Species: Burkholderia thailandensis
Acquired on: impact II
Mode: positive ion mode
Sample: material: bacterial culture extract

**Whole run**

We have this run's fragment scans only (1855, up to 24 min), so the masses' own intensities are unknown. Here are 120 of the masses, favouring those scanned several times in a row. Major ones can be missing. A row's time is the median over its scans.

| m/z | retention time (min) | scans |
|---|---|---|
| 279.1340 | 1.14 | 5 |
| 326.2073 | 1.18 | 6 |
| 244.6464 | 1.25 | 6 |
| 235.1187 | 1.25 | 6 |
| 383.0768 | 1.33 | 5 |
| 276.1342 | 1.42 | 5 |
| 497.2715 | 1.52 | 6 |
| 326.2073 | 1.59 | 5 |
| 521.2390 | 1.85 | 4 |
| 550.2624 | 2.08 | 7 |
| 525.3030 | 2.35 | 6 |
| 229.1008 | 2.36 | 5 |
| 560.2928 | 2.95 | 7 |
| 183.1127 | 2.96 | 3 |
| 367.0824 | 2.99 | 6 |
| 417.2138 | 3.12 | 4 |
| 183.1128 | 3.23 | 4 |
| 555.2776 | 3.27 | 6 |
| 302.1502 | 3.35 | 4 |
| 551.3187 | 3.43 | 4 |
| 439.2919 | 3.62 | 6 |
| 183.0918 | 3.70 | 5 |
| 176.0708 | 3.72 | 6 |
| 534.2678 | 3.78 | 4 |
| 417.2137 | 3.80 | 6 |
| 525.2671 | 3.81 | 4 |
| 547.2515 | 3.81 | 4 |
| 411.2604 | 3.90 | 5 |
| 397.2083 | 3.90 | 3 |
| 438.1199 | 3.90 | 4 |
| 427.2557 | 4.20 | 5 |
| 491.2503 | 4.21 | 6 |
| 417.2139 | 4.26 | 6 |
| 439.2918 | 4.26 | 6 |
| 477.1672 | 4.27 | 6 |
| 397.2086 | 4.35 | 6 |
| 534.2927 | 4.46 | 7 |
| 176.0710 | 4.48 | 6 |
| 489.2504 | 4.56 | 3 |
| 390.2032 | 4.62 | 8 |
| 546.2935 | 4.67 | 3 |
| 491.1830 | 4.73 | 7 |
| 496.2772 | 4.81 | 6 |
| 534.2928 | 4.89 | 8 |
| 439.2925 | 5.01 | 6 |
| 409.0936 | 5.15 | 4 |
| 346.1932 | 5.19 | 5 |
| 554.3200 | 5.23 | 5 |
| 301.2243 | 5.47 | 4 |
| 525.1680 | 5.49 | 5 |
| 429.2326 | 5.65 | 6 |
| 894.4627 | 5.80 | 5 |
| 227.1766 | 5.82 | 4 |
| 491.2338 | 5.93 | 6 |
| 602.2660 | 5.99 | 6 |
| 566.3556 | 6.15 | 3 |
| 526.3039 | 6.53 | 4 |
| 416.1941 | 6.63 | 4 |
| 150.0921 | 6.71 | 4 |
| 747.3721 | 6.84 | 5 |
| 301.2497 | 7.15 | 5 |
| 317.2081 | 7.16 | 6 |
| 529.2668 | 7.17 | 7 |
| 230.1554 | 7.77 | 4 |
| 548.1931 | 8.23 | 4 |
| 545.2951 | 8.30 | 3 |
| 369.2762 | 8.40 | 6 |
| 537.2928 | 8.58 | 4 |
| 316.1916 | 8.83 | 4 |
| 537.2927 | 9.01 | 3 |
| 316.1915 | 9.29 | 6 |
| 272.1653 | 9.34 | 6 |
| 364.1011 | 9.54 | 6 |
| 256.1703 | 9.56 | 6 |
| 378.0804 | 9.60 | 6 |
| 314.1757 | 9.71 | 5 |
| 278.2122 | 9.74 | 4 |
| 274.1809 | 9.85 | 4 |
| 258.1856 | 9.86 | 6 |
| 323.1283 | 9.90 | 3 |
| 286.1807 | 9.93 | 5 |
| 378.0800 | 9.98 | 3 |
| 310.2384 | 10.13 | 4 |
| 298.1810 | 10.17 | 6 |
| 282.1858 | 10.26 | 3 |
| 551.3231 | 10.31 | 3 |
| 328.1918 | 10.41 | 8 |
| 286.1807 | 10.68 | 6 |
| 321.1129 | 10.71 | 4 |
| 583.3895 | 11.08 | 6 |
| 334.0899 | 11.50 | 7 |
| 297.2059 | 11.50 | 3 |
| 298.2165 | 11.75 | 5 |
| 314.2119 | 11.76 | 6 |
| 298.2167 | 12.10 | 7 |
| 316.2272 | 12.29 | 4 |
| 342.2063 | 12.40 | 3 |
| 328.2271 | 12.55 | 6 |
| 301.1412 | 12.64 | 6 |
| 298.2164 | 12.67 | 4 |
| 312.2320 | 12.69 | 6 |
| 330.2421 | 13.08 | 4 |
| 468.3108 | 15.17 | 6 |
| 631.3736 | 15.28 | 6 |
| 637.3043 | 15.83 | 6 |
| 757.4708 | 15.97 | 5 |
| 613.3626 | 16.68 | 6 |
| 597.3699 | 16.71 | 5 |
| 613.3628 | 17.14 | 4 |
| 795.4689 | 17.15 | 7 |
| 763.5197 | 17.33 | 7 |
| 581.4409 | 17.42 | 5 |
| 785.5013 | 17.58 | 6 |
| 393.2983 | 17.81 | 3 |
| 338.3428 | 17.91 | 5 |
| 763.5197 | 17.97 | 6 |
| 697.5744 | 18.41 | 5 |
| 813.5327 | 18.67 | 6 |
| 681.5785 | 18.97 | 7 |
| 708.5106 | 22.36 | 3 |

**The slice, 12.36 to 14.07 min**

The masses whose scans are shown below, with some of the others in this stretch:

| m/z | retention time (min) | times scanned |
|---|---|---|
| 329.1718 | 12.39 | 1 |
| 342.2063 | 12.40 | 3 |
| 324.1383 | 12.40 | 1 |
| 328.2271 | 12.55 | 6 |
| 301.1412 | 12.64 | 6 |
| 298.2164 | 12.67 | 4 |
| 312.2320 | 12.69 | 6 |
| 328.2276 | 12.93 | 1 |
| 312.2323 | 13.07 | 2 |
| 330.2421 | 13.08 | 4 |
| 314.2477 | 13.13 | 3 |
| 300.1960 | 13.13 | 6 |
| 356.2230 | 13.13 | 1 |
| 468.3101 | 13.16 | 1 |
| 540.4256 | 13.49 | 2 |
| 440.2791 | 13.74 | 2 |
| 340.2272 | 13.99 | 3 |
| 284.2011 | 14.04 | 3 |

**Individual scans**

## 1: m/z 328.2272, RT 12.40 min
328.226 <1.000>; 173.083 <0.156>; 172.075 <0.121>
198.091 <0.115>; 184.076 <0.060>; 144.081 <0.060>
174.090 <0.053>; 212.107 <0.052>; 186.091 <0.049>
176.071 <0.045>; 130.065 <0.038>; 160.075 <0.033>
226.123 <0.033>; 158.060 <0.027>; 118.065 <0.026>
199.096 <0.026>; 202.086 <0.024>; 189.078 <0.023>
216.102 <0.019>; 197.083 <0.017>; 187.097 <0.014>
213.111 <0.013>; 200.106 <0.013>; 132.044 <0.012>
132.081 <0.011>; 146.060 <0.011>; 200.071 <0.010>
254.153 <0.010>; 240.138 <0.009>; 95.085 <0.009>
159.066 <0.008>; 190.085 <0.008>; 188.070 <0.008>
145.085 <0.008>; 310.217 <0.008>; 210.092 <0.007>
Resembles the [M+H]+ spectrum of a known compound (CCCCCCC=CCc1c(C)c(O)c2ccccc2[n+]1[O-], m/z 300.1958); the precursor differs by +C2H4. So [M+H]+ of C21H29NO2.
Peak assignments:
m/z 118.065 C8H8N+
m/z 130.065 C9H8N+
m/z 132.044 C8H6NO+
m/z 132.081 C9H10N+
m/z 144.081 C10H10N+
m/z 146.060 C9H8NO+
m/z 158.060 C10H8NO+
m/z 160.075 C10H10NO+
m/z 172.075 C11H10NO+
m/z 173.083 C11H11NO+•
m/z 174.090 C11H12NO+
m/z 176.071 C10H10NO2+
m/z 184.076 C12H10NO+
m/z 186.091 C12H12NO+
m/z 188.070 C11H10NO2+
m/z 189.078 C11H11NO2+•
m/z 197.083 C13H11NO+•
m/z 198.091 C13H12NO+
m/z 200.071 C12H10NO2+
m/z 200.106 C13H14NO+
m/z 202.086 C12H12NO2+
m/z 212.107 C14H14NO+
m/z 216.102 C13H14NO2+
m/z 226.123 C15H16NO+
m/z 240.138 C16H18NO+ (loss of C5H12O)
m/z 254.153 C17H20NO+ (loss of C4H10O)
m/z 310.217 C21H28NO+ (loss of H2O)
m/z 328.226 C21H30NO2+ precursor

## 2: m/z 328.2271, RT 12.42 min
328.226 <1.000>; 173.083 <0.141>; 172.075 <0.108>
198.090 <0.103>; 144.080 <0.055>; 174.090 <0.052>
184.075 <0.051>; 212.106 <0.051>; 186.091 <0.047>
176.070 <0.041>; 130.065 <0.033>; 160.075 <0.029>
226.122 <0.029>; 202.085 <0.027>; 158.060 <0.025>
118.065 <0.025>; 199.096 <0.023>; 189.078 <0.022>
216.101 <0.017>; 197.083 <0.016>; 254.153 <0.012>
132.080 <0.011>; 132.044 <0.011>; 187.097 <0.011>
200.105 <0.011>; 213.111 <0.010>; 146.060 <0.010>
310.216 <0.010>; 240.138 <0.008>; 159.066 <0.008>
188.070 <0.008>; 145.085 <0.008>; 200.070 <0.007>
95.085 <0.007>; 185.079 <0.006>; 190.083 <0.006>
C21H30NO2+ fits the precursor's mass; [M+H]+ of C21H29NO2. Structure not assigned.
Peak assignments:
m/z 95.085 C7H11+
m/z 118.065 C8H8N+
m/z 130.065 C9H8N+
m/z 132.044 C8H6NO+
m/z 132.080 C9H10N+
m/z 144.080 C10H10N+
m/z 146.060 C9H8NO+
m/z 158.060 C10H8NO+
m/z 160.075 C10H10NO+
m/z 172.075 C11H10NO+
m/z 173.083 C11H11NO+•
m/z 176.070 C10H10NO2+
m/z 184.075 C12H10NO+
m/z 186.091 C12H12NO+
m/z 188.070 C11H10NO2+
m/z 189.078 C11H11NO2+•
m/z 197.083 C13H11NO+•
m/z 198.090 C13H12NO+
m/z 200.070 C12H10NO2+
m/z 202.085 C12H12NO2+
m/z 212.106 C14H14NO+
m/z 216.101 C13H14NO2+
m/z 226.122 C15H16NO+
m/z 240.138 C16H18NO+ (loss of C5H12O)
m/z 254.153 C17H20NO+ (loss of C4H10O)
m/z 310.216 C21H28NO+ (loss of H2O)
m/z 328.226 C21H30NO2+ precursor

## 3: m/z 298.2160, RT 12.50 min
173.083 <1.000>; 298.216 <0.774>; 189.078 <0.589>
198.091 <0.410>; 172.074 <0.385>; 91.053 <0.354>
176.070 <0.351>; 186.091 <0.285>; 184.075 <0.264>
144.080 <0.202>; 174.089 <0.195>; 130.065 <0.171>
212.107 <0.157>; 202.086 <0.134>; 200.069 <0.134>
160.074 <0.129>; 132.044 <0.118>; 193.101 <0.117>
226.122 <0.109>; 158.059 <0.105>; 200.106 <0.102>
C20H28NO+; most likely C20H27NO as [M+H]+. No structure assigned. (p = 0.95).
Peak assignments:
m/z 91.053 C7H7+
m/z 130.065 C9H8N+
m/z 132.044 C8H6NO+
m/z 144.080 C10H10N+
m/z 173.083 C11H11NO+•
m/z 184.075 C12H10NO+
m/z 186.091 C12H12NO+
m/z 198.091 C13H12NO+
m/z 200.106 C13H14NO+ (loss of C7H14)
m/z 212.107 C14H14NO+ (loss of C6H14)
m/z 226.122 C15H16NO+ (loss of C5H12)
m/z 298.216 C20H28NO+ precursor
Possible structures for C20H27NO [M+H]+ (probability):
3-ethyl-2-non-1-enyl-1H-quinolin-4-one, CCCCCCCC=Cc1[nH]c2ccccc2c(=O)c1CC: 0.11
1,3-dimethyl-2-[(E)-non-2-enyl]quinolin-4-one, CCCCCCC=CCc1c(C)c(=O)c2ccccc2n1C: 0.07
2-dec-2-enyl-3-methyl-1H-quinolin-4-one, CCCCCCCC=CCc1[nH]c2ccccc2c(=O)c1C (in silico): 0.06
2-[(E)-dec-1-enyl]-1-methylquinolin-4-one, CCCCCCCCC=Cc1cc(=O)c2ccccc2n1C: 0.04
other: 0.72

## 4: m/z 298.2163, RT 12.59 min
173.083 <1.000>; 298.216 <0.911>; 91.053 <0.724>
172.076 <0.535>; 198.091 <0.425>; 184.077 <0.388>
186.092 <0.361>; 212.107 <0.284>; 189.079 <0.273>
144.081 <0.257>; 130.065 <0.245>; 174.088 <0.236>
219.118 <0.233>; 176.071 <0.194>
C20H28NO+; most likely C20H27NO as [M+H]+. No structure assigned. (p = 0.96).
Peak assignments:
m/z 91.053 C7H7+
m/z 130.065 C9H8N+
m/z 144.081 C10H10N+
m/z 172.076 C11H10NO+
m/z 173.083 C11H11NO+•
m/z 186.092 C12H12NO+
m/z 198.091 C13H12NO+
m/z 212.107 C14H14NO+ (loss of C6H14)
m/z 298.216 C20H28NO+ precursor
Possible structures for C20H27NO [M+H]+ (probability):
3-ethyl-2-non-1-enyl-1H-quinolin-4-one, CCCCCCCC=Cc1[nH]c2ccccc2c(=O)c1CC: 0.11
1,3-dimethyl-2-[(E)-non-2-enyl]quinolin-4-one, CCCCCCC=CCc1c(C)c(=O)c2ccccc2n1C: 0.07
2-dec-2-enyl-3-methyl-1H-quinolin-4-one, CCCCCCCC=CCc1[nH]c2ccccc2c(=O)c1C (in silico): 0.06
2-[(E)-dec-1-enyl]-1-methylquinolin-4-one, CCCCCCCCC=Cc1cc(=O)c2ccccc2n1C: 0.04
other: 0.72

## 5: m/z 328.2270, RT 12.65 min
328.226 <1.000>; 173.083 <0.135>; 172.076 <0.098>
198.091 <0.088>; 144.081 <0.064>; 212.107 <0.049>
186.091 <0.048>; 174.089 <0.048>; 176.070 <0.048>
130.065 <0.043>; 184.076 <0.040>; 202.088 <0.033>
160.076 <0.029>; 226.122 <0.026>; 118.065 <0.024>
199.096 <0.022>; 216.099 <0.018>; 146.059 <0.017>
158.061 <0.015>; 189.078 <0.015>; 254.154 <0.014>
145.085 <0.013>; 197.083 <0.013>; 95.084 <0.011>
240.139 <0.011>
C21H30NO2+; most likely C21H29NO2 as [M+H]+. No structure assigned. (p = 0.95). Likely class: Quinolines and derivatives.
Peak assignments:
m/z 118.065 C8H8N+
m/z 130.065 C9H8N+
m/z 144.081 C10H10N+
m/z 146.059 C9H8NO+
m/z 158.061 C10H8NO+
m/z 160.076 C10H10NO+
m/z 172.076 C11H10NO+
m/z 173.083 C11H11NO+•
m/z 176.070 C10H10NO2+
m/z 184.076 C12H10NO+
m/z 186.091 C12H12NO+
m/z 189.078 C11H11NO2+•
m/z 198.091 C13H12NO+
m/z 202.088 C12H12NO2+
m/z 212.107 C14H14NO+
m/z 226.122 C15H16NO+
m/z 240.139 C16H18NO+ (loss of C5H12O)
m/z 254.154 C17H20NO+ (loss of C4H10O)
m/z 328.226 C21H30NO2+ precursor
Possible structures for C21H29NO2 [M+H]+ (probability):
CCCCCCCCC=CCc1c(C)c(O)c2ccccc2[n+]1[O-] (in silico): 0.13
other: 0.87

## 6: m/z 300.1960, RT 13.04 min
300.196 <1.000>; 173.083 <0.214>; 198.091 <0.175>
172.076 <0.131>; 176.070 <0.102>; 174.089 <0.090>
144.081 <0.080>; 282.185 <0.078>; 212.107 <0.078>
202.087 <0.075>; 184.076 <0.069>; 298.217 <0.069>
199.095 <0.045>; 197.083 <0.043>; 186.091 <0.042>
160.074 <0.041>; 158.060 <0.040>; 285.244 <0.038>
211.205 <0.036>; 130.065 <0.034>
Level 3: C19H25NO2 | [M+H]+ | CCCCCCC=CCc1c(C)c(O)c2ccccc2[n+]1[O-] or isomer.
Peak assignments:
m/z 130.065 C9H8N+
m/z 144.081 C10H10N+
m/z 158.060 C10H8NO+
m/z 172.076 C11H10NO+
m/z 173.083 C11H11NO+•
m/z 176.070 C10H10NO2+
m/z 184.076 C12H10NO+
m/z 186.091 C12H12NO+
m/z 197.083 C13H11NO+•
m/z 198.091 C13H12NO+
m/z 202.087 C12H12NO2+ (loss of C7H14)
m/z 212.107 C14H14NO+ (loss of C5H12O)
m/z 282.185 C19H24NO+ (loss of H2O)
m/z 300.196 C19H26NO2+ precursor

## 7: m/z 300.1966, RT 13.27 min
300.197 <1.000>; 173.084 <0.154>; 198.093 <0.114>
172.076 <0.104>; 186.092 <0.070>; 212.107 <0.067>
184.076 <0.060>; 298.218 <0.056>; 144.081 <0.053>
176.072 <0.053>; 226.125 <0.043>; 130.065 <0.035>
C19H25NO2, [M+H]+: CCCCCCC=CCc1c(C)c(O)c2ccccc2[n+]1[O-] or an isomer (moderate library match).
Peak assignments:
m/z 130.065 C9H8N+
m/z 144.081 C10H10N+
m/z 172.076 C11H10NO+
m/z 173.084 C11H11NO+•
m/z 176.072 C10H10NO2+
m/z 184.076 C12H10NO+
m/z 186.092 C12H12NO+
m/z 198.093 C13H12NO+
m/z 212.107 C14H14NO+ (loss of C5H12O)
m/z 300.197 C19H26NO2+ precursor

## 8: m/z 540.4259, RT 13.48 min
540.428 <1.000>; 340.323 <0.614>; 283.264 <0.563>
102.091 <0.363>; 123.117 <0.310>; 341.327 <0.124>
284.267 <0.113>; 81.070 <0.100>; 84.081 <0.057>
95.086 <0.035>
C31H58NO6+; most likely C31H57NO6 as [M+H]+. No structure assigned. (p = 0.95).
Peak assignments:
m/z 81.070 C6H9+
m/z 84.081 C5H10N+
m/z 95.086 C7H11+
m/z 102.091 C5H12NO+
m/z 123.117 C9H15+
m/z 283.264 C18H35O2+
m/z 340.323 C21H42NO2+
m/z 540.428 C31H58NO6+ precursor
Possible structures for C31H57NO6 [M+H]+ (probability):
CCCCCCCCCCCCCCCC(=O)OCCN1C(C)(C)CC(OC(=O)CCC(=O)O)CC1(C)C (in silico): 0.23
other: 0.77

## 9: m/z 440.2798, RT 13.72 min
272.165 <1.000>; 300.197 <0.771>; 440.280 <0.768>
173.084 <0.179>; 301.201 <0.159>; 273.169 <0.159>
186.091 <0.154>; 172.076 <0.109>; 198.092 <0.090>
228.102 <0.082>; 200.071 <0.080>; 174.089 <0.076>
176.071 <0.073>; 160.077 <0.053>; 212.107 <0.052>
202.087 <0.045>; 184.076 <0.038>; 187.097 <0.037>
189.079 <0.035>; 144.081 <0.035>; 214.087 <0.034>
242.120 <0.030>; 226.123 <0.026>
Likely CCN(CC)c1ccc(C(C2=C(O)CC(C)(C)CC2=O)C2C(=O)CC(C)(C)CC2=O)cc1 (C27H37NO4, [M+H]+). (p = 0.75).
Peak assignments:
m/z 160.077 C10H10NO+
m/z 172.076 C11H10NO+
m/z 173.084 C11H11NO+•
m/z 176.071 C10H10NO2+
m/z 186.091 C12H12NO+
m/z 198.092 C13H12NO+
m/z 200.071 C12H10NO2+
m/z 202.087 C12H12NO2+
m/z 212.107 C14H14NO+
m/z 228.102 C14H14NO2+
m/z 272.165 C17H22NO2+
m/z 300.197 C19H26NO2+
m/z 440.280 C27H38NO4+ precursor
Possible structures for C27H37NO4 [M+H]+ (probability):
CCN(CC)c1ccc(C(C2=C(O)CC(C)(C)CC2=O)C2C(=O)CC(C)(C)CC2=O)cc1: 0.75
other: 0.25

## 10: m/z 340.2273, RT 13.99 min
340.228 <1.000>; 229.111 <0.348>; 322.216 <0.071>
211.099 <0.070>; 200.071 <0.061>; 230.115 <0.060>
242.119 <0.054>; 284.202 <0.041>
C22H30NO2+; most likely C22H29NO2 as [M+H]+. No structure assigned. (p = 0.72).
Peak assignments:
m/z 200.071 C12H10NO2+
m/z 211.099 C14H13NO+•
m/z 229.111 C14H15NO2+•
m/z 242.119 C15H16NO2+ (loss of C7H14)
m/z 284.202 C19H26NO+ (loss of C3H4O)
m/z 322.216 C22H28NO+ (loss of H2O)
m/z 340.228 C22H30NO2+ precursor

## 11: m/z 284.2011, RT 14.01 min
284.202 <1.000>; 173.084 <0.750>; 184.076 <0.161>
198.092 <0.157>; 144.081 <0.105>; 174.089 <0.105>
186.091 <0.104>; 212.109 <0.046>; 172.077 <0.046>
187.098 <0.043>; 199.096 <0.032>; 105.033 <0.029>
Ion formula C19H26NO+; adduct and structure open. (p = 1.00). Likely class: Quinolines and derivatives.
Peak assignments:
m/z 144.081 C10H10N+
m/z 172.077 C11H10NO+
m/z 173.084 C11H11NO+•
m/z 184.076 C12H10NO+
m/z 186.091 C12H12NO+ (loss of C7H14)
m/z 198.092 C13H12NO+ (loss of C6H14)
m/z 284.202 C19H26NO+ precursor

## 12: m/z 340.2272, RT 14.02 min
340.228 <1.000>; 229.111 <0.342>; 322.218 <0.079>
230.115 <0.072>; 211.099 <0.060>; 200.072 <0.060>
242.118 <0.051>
C22H30NO2+; most likely C22H29NO2 as [M+H]+. No structure assigned. (p = 0.72).
Peak assignments:
m/z 200.072 C12H10NO2+
m/z 211.099 C14H13NO+•
m/z 229.111 C14H15NO2+•
m/z 242.118 C15H16NO2+ (loss of C7H14)
m/z 322.218 C22H28NO+ (loss of H2O)
m/z 340.228 C22H30NO2+ precursor

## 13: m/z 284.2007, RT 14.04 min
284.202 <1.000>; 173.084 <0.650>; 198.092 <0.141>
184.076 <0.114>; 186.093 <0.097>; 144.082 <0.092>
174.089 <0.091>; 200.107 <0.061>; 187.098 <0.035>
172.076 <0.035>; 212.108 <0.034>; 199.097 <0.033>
Ion formula C19H26NO+; adduct and structure open. (p = 1.00).
Peak assignments:
m/z 144.082 C10H10N+
m/z 172.076 C11H10NO+
m/z 173.084 C11H11NO+•
m/z 184.076 C12H10NO+
m/z 186.093 C12H12NO+ (loss of C7H14)
m/z 198.092 C13H12NO+ (loss of C6H14)
m/z 200.107 C13H14NO+ (loss of C6H12)
m/z 212.108 C14H14NO+ (loss of C5H12)
m/z 284.202 C19H26NO+ precursor

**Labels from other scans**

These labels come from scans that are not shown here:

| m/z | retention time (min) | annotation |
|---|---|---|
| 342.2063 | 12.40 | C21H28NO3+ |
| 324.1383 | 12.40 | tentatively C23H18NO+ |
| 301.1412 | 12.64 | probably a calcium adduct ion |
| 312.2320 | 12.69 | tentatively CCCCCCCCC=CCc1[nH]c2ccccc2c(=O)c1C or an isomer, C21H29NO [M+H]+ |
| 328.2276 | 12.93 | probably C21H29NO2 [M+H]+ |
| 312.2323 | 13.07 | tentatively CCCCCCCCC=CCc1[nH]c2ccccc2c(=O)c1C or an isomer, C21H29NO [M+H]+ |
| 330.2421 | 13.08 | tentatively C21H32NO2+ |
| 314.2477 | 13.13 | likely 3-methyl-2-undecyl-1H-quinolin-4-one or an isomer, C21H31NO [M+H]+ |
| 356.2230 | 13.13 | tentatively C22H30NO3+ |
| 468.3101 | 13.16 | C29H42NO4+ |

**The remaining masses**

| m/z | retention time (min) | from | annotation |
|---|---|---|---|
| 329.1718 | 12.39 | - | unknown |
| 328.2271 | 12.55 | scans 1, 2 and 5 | probably C21H29NO2 [M+H]+ |
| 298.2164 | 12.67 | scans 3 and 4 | probably C20H27NO [M+H]+ |
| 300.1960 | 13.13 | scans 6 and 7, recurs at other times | tentatively CCCCCCC=CCc1c(C)c(O)c2ccccc2[n+]1[O-] or an isomer, C19H25NO2 [M+H]+ (perhaps background, or a peak's tail) |
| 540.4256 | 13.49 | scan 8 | probably C31H57NO6 [M+H]+ |
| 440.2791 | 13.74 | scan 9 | likely CCN(CC)c1ccc(C(C2=C(O)CC(C)(C)CC2=O)C2C(=O)CC(C)(C)CC2=O)cc1, C27H37NO4 [M+H]+ |
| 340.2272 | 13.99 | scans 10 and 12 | probably C22H29NO2 [M+H]+ |
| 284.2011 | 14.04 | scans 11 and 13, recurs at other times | C19H26NO+ (perhaps background, or a peak's tail) |